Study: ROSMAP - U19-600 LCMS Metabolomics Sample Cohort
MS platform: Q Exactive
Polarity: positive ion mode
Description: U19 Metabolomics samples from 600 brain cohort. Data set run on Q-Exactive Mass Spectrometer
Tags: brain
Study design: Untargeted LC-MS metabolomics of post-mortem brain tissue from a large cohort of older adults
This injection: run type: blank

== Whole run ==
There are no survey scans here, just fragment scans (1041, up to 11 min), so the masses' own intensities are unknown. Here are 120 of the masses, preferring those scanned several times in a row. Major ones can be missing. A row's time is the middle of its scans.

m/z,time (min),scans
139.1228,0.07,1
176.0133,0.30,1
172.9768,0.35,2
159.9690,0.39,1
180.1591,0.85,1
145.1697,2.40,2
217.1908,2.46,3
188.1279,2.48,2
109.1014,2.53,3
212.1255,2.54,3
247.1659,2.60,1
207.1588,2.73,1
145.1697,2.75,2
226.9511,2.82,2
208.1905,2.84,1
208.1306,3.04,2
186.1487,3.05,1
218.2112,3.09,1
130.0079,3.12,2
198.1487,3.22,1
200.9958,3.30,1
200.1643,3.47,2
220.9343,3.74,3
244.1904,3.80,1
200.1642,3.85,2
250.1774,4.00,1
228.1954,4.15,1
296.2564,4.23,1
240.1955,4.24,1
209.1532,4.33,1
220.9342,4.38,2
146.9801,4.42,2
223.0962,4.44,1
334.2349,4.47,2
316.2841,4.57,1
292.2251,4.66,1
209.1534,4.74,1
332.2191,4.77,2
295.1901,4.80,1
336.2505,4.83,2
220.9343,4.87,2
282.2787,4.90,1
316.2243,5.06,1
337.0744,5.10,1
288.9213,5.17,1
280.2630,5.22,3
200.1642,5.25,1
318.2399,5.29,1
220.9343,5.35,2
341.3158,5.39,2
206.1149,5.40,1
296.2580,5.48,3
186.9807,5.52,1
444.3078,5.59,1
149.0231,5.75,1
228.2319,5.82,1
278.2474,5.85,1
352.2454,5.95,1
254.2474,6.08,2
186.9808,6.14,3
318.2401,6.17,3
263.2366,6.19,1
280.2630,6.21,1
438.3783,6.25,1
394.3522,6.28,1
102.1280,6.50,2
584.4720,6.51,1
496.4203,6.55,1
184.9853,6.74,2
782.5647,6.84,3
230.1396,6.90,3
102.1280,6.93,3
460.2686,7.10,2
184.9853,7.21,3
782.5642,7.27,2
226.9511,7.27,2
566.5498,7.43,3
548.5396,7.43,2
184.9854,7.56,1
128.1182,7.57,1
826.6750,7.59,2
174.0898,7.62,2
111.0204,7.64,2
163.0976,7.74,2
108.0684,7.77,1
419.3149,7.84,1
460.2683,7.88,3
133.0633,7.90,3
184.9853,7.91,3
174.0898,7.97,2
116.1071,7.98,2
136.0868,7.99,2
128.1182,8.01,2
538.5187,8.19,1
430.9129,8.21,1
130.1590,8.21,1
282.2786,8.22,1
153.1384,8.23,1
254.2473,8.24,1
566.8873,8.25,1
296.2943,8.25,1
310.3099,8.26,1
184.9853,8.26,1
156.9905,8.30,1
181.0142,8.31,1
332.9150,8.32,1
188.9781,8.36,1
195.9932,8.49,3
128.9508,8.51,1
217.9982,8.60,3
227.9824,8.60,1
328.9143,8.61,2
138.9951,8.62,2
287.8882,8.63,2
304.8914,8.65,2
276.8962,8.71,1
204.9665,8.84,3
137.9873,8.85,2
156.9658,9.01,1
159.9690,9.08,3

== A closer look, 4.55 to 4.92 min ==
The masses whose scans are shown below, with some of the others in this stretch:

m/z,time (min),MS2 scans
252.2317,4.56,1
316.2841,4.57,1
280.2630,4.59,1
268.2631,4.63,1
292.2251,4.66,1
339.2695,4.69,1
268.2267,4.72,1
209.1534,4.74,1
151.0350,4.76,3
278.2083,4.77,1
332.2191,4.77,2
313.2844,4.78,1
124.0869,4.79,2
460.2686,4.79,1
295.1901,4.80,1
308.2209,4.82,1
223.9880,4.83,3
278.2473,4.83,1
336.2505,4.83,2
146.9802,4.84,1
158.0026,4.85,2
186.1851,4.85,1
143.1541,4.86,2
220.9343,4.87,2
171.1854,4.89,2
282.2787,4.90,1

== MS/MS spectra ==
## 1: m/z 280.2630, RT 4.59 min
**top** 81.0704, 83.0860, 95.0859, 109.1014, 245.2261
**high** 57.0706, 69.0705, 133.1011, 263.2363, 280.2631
Tentatively the lipid FA 18:2 amide (C18H33NO, [M+H]+). Confidence 0.66.
Annotated peaks: 57.0706 C4H9+; 69.0705 C5H9+; 81.0704 C6H9+; 83.0860 C6H11+; 95.0859 C7H11+; 109.1014 C8H13+; 133.1011 C10H13+; 245.2261 C18H29+; 263.2363 C18H31O+; 280.2631 C18H34NO+ precursor

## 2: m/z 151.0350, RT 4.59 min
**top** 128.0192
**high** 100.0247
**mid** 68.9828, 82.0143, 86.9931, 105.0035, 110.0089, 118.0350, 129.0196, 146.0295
Probably not a sample metabolite as such: magnesium adduct ion, MgC5H7N2O2+. Confidence 0.79.

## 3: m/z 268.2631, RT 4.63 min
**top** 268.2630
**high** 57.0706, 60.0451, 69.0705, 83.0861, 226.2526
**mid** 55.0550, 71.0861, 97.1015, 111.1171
C17H34NO+; most likely C17H33NO as [M+H]+. No structure assigned. Confidence 0.77.
Candidates for C17H33NO [M+H]+, with the chance of each: N-[(E)-pentadec-2-enyl]acetamide, CCCCCCCCCCCCC=CCNC(C)=O, p=0.26; other, p=0.74
Annotated peaks: 55.0550 C4H7+; 57.0706 C4H9+; 60.0451 C2H6NO+; 69.0705 C5H9+; 71.0861 C5H11+; 83.0861 C6H11+; 97.1015 C7H13+; 111.1171 C8H15+; 226.2526 C15H32N+; 268.2630 C17H34NO+ precursor

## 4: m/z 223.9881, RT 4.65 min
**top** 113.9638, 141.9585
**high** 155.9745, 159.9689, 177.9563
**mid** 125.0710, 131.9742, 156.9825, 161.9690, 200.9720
Likely inorganic or metal-containing ion. Confidence 0.80.

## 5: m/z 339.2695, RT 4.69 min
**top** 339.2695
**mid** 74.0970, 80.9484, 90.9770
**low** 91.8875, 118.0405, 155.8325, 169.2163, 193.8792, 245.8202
Formula: undetermined. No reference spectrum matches.

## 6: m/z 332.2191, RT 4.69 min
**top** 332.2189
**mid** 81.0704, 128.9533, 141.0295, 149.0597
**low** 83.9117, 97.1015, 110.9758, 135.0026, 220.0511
Best ion formula, uncertain: C18H31NNaO3+. This scan alone may not settle the call.

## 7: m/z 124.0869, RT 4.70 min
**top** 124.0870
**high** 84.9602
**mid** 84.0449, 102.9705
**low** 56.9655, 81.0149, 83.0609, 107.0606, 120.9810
Composition C6H10N3+; not identified further. This scan alone may not settle the call.

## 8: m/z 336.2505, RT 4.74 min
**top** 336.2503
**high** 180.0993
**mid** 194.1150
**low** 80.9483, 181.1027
Best ion formula, uncertain: C18H35NNaO3+. This scan alone may not settle the call. Confidence 0.69.
Annotated peaks: 180.0993 C8H15NNaO2+; 194.1150 C9H17NNaO2+; 336.2503 C18H35NNaO3+ precursor

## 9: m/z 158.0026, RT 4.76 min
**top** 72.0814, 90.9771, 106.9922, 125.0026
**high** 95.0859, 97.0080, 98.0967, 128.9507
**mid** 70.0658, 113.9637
Formula: undetermined. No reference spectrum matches.

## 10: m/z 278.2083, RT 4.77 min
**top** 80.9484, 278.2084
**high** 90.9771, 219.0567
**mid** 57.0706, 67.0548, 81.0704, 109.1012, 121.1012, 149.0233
Composition C15H29NNaO2+; not identified further. Another ion of the same compound would help confirm this.

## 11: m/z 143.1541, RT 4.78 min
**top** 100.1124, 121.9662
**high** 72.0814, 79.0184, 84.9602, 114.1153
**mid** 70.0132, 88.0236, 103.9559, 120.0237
C8H19N2+; most likely C8H18N2 as [M+H]+. No structure assigned. Confidence 0.81.
Annotated peaks: 72.0814 C4H10N+; 100.1124 C6H14N+

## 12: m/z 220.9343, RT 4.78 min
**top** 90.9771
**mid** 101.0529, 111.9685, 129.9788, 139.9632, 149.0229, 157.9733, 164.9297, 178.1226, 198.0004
Likely inorganic or metal-containing ion. Confidence 0.80.

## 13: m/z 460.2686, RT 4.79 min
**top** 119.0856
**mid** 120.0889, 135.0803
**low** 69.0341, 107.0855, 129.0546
Formula: undetermined. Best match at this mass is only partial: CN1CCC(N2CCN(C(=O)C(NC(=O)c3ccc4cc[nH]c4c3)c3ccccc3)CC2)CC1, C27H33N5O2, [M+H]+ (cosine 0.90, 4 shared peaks).

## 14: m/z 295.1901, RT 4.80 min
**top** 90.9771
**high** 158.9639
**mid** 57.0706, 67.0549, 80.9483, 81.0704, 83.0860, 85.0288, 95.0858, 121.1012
Composition C17H27O4+; not identified further. This scan alone may not settle the call. Some main peaks are unassigned, so the spectrum may be mixed.

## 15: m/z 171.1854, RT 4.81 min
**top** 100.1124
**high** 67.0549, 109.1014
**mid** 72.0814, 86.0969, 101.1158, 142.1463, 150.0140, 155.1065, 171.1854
C10H23N2+; most likely C10H22N2 as [M+H]+. No structure assigned. Confidence 0.84.
Annotated peaks: 67.0549 C5H7+; 72.0814 C4H10N+; 86.0969 C5H12N+; 100.1124 C6H14N+; 171.1854 C10H23N2+ precursor

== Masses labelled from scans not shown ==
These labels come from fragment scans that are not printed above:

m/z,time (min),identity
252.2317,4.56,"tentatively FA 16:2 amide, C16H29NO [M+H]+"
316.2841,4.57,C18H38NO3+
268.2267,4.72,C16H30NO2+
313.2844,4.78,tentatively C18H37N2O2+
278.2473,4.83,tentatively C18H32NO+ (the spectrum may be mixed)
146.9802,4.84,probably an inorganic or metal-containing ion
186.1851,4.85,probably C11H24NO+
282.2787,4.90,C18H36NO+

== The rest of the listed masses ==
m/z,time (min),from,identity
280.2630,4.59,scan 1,"tentatively FA 18:2 amide, C18H33NO [M+H]+"
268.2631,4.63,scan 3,probably C17H33NO [M+H]+
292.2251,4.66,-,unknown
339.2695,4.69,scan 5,unknown
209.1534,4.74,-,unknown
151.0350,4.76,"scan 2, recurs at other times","probably a magnesium adduct ion (perhaps background, or a peak's tail)"
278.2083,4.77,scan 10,probably C15H29NNaO2+
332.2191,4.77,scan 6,tentatively C18H31NNaO3+
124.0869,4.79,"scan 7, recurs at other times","probably C6H10N3+ (perhaps background, or a peak's tail)"
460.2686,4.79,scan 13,unknown
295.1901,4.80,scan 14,probably C17H27O4+ (the spectrum may be mixed)
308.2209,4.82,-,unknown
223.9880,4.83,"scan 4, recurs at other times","probably an inorganic or metal-containing ion (perhaps background, or a peak's tail)"
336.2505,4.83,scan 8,tentatively C18H35NNaO3+
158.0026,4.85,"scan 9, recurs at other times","unknown (perhaps background, or a peak's tail)"
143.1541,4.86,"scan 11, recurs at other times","probably C8H18N2 [M+H]+ (perhaps background, or a peak's tail)"
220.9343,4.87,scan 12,probably an inorganic or metal-containing ion
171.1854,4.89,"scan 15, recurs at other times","probably C10H22N2 [M+H]+ (perhaps background, or a peak's tail)"